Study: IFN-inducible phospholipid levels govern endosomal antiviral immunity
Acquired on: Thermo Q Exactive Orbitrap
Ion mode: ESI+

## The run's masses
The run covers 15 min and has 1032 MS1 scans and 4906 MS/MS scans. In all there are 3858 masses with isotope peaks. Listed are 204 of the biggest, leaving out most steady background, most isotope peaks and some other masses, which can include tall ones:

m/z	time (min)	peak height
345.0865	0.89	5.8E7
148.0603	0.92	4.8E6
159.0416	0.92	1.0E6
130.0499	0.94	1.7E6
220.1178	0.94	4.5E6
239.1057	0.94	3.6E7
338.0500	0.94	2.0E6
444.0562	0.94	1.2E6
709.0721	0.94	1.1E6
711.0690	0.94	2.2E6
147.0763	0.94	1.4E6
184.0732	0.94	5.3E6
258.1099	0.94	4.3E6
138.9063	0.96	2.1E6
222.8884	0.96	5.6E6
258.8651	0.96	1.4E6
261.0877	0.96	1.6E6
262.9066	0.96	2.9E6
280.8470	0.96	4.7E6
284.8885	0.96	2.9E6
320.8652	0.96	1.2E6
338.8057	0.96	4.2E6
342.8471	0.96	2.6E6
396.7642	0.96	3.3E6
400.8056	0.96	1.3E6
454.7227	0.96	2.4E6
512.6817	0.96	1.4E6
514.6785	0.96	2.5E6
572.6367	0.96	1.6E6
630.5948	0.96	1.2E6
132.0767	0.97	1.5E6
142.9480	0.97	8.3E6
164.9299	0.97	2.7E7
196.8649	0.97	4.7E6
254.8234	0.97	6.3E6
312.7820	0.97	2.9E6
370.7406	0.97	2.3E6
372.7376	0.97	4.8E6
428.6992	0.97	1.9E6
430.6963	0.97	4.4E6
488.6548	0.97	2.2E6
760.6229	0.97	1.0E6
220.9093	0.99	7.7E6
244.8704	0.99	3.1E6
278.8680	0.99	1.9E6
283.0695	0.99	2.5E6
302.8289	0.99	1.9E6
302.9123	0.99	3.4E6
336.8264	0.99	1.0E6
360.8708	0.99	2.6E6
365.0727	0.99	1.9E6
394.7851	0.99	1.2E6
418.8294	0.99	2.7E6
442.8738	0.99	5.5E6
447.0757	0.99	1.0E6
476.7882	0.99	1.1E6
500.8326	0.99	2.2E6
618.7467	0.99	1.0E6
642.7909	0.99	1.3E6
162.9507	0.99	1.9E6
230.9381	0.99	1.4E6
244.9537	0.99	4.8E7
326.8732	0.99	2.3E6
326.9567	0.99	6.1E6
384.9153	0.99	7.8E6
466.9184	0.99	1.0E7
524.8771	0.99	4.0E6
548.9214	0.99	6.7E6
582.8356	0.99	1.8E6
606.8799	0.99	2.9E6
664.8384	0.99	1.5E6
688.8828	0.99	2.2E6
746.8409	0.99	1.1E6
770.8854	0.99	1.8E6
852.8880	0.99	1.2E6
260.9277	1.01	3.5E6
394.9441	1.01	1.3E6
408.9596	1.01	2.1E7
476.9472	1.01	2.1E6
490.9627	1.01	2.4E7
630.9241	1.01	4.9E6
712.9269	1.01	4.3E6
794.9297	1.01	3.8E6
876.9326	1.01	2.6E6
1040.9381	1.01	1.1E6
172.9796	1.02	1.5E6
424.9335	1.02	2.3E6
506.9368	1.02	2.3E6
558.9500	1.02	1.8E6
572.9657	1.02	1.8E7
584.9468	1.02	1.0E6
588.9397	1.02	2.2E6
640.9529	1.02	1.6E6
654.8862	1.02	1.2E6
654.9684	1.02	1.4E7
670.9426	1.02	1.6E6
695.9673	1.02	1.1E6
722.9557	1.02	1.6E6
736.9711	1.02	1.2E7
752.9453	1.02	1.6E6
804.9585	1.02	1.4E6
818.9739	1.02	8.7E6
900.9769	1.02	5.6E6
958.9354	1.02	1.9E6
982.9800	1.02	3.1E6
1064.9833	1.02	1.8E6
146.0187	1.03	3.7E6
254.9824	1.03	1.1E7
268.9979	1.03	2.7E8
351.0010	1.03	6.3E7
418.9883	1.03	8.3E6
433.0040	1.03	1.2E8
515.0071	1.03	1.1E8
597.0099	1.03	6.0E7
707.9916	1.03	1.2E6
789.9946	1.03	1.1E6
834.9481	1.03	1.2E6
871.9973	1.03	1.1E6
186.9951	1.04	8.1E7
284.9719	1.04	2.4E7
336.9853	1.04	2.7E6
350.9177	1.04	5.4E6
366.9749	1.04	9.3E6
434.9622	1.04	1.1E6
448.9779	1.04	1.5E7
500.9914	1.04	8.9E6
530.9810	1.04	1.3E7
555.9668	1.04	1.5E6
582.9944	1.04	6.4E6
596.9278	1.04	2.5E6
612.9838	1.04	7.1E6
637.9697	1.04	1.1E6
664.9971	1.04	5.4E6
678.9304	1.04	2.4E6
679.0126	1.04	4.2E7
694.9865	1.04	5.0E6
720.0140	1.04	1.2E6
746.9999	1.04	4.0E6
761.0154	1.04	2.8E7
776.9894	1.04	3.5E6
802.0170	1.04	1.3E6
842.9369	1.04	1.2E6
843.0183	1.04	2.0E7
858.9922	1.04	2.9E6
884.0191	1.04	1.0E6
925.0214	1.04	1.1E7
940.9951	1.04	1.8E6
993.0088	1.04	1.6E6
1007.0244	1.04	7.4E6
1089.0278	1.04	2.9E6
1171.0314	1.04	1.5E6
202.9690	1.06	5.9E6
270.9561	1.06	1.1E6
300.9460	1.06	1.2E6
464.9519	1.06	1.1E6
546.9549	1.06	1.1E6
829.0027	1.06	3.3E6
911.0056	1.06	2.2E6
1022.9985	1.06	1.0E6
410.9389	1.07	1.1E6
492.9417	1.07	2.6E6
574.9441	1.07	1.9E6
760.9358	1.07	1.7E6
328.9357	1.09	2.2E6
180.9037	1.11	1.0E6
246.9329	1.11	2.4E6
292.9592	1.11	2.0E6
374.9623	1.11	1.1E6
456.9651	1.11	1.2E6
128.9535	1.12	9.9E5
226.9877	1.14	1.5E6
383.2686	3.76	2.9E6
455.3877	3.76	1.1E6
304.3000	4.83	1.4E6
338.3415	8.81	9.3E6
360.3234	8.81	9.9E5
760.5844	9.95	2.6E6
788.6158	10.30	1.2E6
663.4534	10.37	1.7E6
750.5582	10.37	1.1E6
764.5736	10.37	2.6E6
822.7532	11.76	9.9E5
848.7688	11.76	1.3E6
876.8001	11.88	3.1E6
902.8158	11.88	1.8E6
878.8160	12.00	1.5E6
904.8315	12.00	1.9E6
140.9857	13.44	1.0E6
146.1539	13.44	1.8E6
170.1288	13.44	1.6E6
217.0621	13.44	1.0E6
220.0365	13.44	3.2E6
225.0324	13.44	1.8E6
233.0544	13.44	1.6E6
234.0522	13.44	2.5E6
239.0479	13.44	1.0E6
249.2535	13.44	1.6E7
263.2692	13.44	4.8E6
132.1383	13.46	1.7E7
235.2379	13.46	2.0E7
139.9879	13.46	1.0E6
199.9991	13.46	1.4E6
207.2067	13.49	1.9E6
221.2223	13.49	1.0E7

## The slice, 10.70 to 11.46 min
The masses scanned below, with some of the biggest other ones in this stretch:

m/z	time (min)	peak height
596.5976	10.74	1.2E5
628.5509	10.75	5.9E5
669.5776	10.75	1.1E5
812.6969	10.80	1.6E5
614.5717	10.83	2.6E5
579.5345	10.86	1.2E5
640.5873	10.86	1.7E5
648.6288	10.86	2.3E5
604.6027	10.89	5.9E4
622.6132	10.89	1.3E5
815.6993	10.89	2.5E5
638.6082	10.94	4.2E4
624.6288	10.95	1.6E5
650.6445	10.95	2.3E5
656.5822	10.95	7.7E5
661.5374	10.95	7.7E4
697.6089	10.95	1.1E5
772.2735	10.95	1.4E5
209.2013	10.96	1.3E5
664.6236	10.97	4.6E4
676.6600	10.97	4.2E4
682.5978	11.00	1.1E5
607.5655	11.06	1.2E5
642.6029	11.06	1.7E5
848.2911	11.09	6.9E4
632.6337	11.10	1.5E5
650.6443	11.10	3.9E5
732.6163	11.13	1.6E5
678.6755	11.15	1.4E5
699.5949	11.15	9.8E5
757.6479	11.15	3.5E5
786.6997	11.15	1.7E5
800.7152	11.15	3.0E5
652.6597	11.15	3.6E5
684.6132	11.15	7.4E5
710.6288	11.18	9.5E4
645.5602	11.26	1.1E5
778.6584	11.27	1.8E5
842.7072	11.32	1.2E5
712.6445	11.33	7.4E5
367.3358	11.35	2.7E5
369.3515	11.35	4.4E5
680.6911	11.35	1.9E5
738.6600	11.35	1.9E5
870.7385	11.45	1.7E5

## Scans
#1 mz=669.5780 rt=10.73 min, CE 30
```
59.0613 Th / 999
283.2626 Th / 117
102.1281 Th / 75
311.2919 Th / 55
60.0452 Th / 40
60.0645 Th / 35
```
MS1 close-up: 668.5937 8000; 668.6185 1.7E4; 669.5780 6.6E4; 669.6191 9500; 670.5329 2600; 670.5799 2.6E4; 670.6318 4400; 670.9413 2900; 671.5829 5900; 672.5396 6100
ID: The ion is C39H77N2O6+. Another ion of the same compound would help confirm this. Confidence 0.98.
Peaks:
- 59.0613 C2H7N2+
- 102.1281 C6H16N+

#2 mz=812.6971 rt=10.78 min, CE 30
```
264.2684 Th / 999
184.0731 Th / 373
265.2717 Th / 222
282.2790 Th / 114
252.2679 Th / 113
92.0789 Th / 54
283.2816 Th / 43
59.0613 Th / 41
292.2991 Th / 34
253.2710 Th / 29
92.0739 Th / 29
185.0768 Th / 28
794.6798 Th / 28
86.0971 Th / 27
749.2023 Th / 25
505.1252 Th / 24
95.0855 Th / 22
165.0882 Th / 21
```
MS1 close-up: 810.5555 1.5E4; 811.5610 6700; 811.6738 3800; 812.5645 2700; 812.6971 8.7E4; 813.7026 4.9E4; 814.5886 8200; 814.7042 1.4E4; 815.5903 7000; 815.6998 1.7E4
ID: The fragments point to hexosylceramide: HexCer 18:1;O2/24:0, C48H93NO8, [M+H]+.

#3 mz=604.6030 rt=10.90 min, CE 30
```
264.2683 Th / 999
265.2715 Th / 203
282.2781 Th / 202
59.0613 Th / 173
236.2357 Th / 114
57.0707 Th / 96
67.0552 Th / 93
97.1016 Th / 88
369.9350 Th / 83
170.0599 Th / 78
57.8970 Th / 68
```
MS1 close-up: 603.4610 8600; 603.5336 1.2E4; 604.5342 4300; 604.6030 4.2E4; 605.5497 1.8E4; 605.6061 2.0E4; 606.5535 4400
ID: The fragments point to ceramide: Cer 18:1;O2/22:0, C40H79NO3, [M+H-H2O]+.
Peaks:
- 57.0707 C4H9+
- 67.0552 C5H7+
- 97.1016 C7H13+

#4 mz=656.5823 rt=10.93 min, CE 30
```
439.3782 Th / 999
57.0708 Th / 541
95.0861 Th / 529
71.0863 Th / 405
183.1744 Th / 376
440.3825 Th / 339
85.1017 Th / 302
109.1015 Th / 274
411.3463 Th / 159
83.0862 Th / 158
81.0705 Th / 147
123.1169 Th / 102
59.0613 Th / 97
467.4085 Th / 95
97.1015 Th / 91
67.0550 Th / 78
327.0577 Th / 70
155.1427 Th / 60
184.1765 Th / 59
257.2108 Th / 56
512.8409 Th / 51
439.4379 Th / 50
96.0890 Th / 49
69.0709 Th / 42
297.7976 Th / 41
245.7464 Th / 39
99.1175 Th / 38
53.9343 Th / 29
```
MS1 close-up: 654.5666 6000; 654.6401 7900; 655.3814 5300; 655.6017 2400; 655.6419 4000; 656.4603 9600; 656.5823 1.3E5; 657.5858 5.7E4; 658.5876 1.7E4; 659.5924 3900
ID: Lipid: TG 36:0 (C39H74O6, [M+NH4]+).
Peaks:
- 57.0708 C4H9+
- 67.0550 C5H7+
- 69.0709 C5H9+
- 71.0863 C5H11+
- 81.0705 C6H9+
- 83.0862 C6H11+
- 85.1017 C6H13+
- 95.0861 C7H11+
- 97.1015 C7H13+
- 109.1015 C8H13+
- 123.1169 C9H15+
- 155.1427 C10H19O+
- 183.1744 C12H23O+

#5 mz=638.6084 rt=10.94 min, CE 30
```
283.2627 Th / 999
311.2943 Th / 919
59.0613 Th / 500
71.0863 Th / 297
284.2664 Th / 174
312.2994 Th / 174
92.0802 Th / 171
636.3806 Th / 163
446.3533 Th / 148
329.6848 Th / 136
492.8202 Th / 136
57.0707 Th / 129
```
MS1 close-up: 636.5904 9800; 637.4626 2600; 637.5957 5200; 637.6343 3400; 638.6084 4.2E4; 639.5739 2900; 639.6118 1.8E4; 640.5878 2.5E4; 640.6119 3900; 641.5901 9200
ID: Ion formula probably C40H80NO4+. This scan alone may not settle the call.

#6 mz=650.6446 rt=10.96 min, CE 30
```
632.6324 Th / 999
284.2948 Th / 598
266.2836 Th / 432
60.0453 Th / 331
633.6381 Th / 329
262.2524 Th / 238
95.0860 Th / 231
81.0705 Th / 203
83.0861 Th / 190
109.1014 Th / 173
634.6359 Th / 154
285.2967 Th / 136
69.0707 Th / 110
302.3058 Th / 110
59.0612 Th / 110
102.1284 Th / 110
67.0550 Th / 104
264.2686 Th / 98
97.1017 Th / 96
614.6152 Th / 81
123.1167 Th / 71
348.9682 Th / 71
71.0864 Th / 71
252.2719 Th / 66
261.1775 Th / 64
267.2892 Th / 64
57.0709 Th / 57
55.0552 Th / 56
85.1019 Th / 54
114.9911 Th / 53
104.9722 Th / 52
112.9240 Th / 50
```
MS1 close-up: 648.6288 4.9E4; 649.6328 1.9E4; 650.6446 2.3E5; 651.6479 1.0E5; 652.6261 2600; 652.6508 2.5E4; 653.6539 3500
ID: The ion is C42H84NO3+.

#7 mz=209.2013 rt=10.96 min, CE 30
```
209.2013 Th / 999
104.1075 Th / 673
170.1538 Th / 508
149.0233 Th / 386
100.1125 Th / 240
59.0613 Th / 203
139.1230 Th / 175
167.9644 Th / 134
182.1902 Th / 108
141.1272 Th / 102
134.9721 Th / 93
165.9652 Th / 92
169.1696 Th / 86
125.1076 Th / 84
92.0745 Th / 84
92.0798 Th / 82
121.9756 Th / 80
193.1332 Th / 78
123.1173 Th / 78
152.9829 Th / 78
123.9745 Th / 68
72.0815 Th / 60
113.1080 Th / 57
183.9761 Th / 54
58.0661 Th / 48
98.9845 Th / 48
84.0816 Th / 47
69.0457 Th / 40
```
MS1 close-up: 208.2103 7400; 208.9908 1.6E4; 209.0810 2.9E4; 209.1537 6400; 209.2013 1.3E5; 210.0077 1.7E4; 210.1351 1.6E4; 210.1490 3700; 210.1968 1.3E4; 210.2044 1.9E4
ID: Ion formula probably C13H25N2+. The call may need more than this one scan. Much of the strong signal is not assigned to this ion.

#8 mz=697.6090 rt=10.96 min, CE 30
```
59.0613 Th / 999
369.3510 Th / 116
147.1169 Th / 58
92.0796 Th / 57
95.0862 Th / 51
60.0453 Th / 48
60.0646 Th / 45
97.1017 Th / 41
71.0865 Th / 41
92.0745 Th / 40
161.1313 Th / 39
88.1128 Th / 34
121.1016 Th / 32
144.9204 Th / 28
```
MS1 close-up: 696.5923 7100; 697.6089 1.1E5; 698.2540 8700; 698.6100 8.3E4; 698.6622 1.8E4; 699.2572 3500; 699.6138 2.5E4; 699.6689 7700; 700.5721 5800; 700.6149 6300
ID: The ion is C41H81N2O6+. Another ion of the same compound would help confirm this. Confidence 0.93.
Peaks:
- 59.0613 C2H7N2+
- 60.0453 C2H6NO+
- 71.0865 C5H11+
- 95.0862 C7H11+
- 97.1017 C7H13+
- 147.1169 C11H15+

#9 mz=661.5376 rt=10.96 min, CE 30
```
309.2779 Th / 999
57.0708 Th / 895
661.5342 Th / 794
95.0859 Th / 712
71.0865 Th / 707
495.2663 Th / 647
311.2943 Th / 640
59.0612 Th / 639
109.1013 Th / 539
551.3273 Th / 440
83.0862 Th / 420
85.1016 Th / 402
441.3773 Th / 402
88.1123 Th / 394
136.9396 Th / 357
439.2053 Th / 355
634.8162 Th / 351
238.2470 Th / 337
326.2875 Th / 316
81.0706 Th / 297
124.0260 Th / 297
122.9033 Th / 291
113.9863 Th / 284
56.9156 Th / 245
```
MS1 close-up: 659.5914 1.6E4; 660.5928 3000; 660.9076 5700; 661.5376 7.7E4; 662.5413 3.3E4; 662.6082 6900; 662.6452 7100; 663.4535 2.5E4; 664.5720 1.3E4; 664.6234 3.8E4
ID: Appears at about the same time as scan 4, and together they fit one molecule, C39H74O6, as [M+NH4]+ there and [M+Na]+ here. From this scan alone: Low-mass fragments fit 109.1013 C8H13+, 95.0859 C7H11+, 88.1123 C5H14N+, 85.1016 C6H13+, 83.0862 C6H11+, 81.0706 C6H9+.

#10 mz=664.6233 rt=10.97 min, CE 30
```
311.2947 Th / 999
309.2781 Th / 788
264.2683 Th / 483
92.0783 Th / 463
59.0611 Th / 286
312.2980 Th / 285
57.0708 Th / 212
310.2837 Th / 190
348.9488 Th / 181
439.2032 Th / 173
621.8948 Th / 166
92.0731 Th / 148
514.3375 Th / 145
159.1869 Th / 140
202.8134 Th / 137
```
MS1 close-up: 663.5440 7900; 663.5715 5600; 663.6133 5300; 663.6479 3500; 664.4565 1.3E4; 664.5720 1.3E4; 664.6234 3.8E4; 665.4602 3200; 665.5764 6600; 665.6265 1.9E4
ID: Ion formula probably C42H82NO4+. This scan alone may not settle the call.

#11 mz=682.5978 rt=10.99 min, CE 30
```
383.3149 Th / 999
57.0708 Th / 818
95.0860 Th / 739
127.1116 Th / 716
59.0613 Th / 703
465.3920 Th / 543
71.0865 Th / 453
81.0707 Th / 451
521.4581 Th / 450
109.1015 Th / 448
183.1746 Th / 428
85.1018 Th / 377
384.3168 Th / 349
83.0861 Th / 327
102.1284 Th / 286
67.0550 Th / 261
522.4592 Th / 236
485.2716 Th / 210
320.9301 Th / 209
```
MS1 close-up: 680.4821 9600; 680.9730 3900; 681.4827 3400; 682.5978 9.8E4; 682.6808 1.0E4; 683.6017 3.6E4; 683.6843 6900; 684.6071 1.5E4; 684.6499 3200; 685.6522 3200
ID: The ion is C41H80NO6+. Confidence 1.00. Likely class: Glycerolipids.
Peaks:
- 57.0708 C4H9+
- 67.0550 C5H7+
- 71.0865 C5H11+
- 81.0707 C6H9+
- 83.0861 C6H11+
- 85.1018 C6H13+
- 95.0860 C7H11+
- 109.1015 C8H13+
- 127.1116 C8H15O+
- 183.1746 C12H23O+
- 521.4581 C33H61O4+

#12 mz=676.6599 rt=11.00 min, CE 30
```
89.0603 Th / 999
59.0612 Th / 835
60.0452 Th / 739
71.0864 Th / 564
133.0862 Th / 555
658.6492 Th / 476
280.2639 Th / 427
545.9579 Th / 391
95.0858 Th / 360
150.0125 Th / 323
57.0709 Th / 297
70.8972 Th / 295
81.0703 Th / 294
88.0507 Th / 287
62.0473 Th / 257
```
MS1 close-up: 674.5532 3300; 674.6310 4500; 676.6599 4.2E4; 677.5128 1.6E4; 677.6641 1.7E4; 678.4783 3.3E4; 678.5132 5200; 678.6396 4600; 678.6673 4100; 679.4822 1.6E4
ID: Tentatively the lipid Cer 44:1;O3 (C44H87NO4, [M+H-H2O]+). Confidence 0.51.
Peaks:
- 57.0709 C4H9+
- 60.0452 C2H6NO+
- 71.0864 C5H11+
- 81.0703 C6H9+
- 95.0858 C7H11+
- 280.2639 C18H34NO+

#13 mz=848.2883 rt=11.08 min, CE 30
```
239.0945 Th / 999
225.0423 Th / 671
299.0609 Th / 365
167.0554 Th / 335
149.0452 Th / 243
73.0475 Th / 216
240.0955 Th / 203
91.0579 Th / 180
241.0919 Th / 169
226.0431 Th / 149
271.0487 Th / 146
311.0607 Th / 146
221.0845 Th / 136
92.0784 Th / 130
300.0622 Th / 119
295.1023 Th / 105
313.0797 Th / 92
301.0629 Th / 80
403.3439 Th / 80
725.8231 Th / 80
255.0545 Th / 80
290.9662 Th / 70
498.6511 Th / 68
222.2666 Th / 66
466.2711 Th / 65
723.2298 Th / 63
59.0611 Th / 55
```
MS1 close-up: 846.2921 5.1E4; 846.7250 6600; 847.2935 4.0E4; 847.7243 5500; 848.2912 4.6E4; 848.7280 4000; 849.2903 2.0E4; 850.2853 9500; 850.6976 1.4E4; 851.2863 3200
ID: Likely siloxane background ion. Confidence 0.95.

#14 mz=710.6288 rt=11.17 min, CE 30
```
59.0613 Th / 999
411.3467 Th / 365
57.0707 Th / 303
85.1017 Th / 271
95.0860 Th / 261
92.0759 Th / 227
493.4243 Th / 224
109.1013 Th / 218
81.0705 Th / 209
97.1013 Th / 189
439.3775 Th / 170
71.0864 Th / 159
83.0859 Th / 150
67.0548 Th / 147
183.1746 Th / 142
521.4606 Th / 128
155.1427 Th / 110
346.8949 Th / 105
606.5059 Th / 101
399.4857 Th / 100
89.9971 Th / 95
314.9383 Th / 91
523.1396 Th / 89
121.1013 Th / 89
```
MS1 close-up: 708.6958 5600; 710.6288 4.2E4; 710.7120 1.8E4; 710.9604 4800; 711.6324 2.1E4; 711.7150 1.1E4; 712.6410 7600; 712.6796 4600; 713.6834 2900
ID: Lipid: TG 40:1 (C43H80O6, [M+NH4]+).
Peaks:
- 57.0707 C4H9+
- 67.0548 C5H7+
- 71.0864 C5H11+
- 81.0705 C6H9+
- 83.0859 C6H11+
- 85.1017 C6H13+
- 95.0860 C7H11+
- 97.1013 C7H13+
- 109.1013 C8H13+
- 121.1013 C9H13+
- 155.1427 C10H19O+
- 183.1746 C12H23O+

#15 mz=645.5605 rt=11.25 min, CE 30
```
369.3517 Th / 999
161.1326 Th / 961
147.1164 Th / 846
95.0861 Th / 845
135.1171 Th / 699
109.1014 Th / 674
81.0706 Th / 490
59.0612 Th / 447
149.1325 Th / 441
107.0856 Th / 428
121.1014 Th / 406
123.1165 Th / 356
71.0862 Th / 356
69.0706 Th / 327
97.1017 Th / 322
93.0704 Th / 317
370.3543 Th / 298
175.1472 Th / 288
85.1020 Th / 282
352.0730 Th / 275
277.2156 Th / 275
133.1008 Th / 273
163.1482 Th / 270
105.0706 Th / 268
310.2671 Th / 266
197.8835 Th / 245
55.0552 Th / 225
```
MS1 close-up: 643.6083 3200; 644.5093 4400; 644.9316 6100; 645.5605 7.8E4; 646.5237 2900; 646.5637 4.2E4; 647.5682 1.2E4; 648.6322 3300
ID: The ion is C45H73O2+. Confidence 0.92. Likely class: Steroids and steroid derivatives.
Peaks:
- 55.0552 C4H7+
- 69.0706 C5H9+
- 71.0862 C5H11+
- 81.0706 C6H9+
- 85.1020 C6H13+
- 93.0704 C7H9+
- 95.0861 C7H11+
- 97.1017 C7H13+
- 105.0706 C8H9+
- 107.0856 C8H11+
- 109.1014 C8H13+
- 121.1014 C9H13+
- 123.1165 C9H15+
- 133.1008 C10H13+
- 135.1171 C10H15+
- 147.1164 C11H15+
- 149.1325 C11H17+
- 161.1326 C12H17+
- 163.1482 C12H19+
- 310.2671 C23H34+•

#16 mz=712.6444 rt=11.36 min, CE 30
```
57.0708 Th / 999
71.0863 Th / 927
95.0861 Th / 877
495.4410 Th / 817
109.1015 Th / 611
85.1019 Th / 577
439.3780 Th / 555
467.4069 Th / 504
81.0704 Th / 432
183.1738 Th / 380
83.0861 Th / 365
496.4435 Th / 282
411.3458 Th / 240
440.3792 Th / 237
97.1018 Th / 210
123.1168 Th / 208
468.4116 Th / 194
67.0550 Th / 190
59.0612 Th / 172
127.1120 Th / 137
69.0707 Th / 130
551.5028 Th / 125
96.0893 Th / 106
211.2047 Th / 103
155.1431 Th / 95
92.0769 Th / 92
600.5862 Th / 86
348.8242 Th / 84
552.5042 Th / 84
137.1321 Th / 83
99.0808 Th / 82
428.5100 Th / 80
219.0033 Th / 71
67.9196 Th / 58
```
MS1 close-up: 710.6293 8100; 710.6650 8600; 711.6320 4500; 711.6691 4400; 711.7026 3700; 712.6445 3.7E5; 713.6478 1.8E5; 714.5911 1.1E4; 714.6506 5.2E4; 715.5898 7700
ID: [M+NH4]+ of TG 40:0, C43H82O6 (rule-based lipid annotation).
Peaks:
- 57.0708 C4H9+
- 67.0550 C5H7+
- 69.0707 C5H9+
- 71.0863 C5H11+
- 81.0704 C6H9+
- 83.0861 C6H11+
- 85.1019 C6H13+
- 95.0861 C7H11+
- 97.1018 C7H13+
- 99.0808 C6H11O+
- 109.1015 C8H13+
- 123.1168 C9H15+
- 127.1120 C8H15O+
- 137.1321 C10H17+
- 155.1431 C10H19O+

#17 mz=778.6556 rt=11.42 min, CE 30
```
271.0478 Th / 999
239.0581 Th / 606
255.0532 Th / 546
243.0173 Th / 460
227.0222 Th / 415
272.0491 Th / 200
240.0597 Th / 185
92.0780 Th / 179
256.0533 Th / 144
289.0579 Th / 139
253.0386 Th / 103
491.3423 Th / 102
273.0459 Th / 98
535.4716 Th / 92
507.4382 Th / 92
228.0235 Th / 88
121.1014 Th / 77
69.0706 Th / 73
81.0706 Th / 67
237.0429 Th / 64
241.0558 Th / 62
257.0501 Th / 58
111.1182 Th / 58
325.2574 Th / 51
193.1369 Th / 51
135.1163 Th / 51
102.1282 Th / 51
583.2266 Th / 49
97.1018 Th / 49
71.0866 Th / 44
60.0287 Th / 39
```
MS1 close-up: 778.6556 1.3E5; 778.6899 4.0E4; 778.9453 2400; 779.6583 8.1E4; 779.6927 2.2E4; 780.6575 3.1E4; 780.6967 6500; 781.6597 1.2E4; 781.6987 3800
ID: Low-mass fragments fit 121.1014 C9H13+, 102.1282 C6H16N+, 81.0706 C6H9+, 69.0706 C5H9+.

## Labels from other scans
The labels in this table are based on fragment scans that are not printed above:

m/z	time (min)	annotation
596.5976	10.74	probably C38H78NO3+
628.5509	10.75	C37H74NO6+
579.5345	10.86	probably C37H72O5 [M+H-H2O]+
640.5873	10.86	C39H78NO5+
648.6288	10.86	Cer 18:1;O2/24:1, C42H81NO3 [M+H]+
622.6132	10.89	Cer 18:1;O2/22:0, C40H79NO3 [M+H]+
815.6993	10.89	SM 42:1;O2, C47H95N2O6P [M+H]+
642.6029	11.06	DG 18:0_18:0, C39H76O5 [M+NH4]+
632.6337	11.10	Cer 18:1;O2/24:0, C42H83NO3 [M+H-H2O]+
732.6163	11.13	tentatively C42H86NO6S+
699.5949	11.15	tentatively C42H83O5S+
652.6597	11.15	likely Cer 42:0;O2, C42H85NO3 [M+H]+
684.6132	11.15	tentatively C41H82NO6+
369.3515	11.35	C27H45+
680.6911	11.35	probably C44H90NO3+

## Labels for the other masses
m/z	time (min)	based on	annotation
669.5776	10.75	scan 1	probably C39H77N2O6+
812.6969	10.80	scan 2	HexCer 18:1;O2/24:0, C48H93NO8 [M+H]+
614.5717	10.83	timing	probably [M+NH4]+ of the molecule that gives 579.5345 (C37H72O5)
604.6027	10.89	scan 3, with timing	probably [M+H-H2O]+ of the molecule that gives 622.6132 (Cer 18:1;O2/22:0)
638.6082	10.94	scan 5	tentatively C40H80NO4+
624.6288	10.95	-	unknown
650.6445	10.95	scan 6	probably C42H84NO3+
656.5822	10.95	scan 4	TG 36:0, C39H74O6 [M+NH4]+
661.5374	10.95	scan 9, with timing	probably [M+Na]+ of the molecule that gives 656.5822 (TG 36:0)
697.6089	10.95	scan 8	probably C41H81N2O6+
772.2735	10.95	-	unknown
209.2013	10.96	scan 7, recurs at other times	tentatively C13H25N2+ (the spectrum may be mixed) (perhaps background, or a peak's tail)
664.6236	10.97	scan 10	tentatively C42H82NO4+
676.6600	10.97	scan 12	tentatively Cer 44:1;O3, C44H87NO4 [M+H-H2O]+
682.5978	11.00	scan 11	C41H80NO6+
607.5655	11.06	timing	probably [M+H-H2O]+ of the molecule that gives 642.6029 (DG 18:0_18:0)
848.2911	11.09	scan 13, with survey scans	probably an isotope peak of 846.2919
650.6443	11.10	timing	probably [M+H]+ of the molecule that gives 632.6337 (Cer 18:1;O2/24:0)
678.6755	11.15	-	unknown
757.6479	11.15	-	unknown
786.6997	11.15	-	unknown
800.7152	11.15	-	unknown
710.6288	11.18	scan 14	TG 40:1, C43H80O6 [M+NH4]+
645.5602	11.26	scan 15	C45H73O2+
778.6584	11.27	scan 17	unknown
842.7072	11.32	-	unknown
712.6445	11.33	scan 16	TG 40:0, C43H82O6 [M+NH4]+
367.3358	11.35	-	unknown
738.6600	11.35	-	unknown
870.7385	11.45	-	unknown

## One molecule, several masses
- At 10.86 min, 2 masses probably come from one molecule, C37H72O5: 579.5345 [M+H-H2O]+ and 614.5717 [M+NH4]+.
- At 10.89 min, 2 masses probably come from one molecule, Cer 18:1;O2/22:0 (C40H79NO3): 622.6132 [M+H]+ and 604.6027 [M+H-H2O]+.
- At 10.95 min, 2 masses probably come from one molecule, TG 36:0 (C39H74O6): 656.5822 [M+NH4]+ and 661.5374 [M+Na]+.
- At 11.06 min, 2 masses probably come from one molecule, DG 18:0_18:0 (C39H76O5): 642.6029 [M+NH4]+ and 607.5655 [M+H-H2O]+.
- At 11.10 min, 2 masses probably come from one molecule, Cer 18:1;O2/24:0 (C42H83NO3): 632.6337 [M+H-H2O]+ and 650.6443 [M+H]+.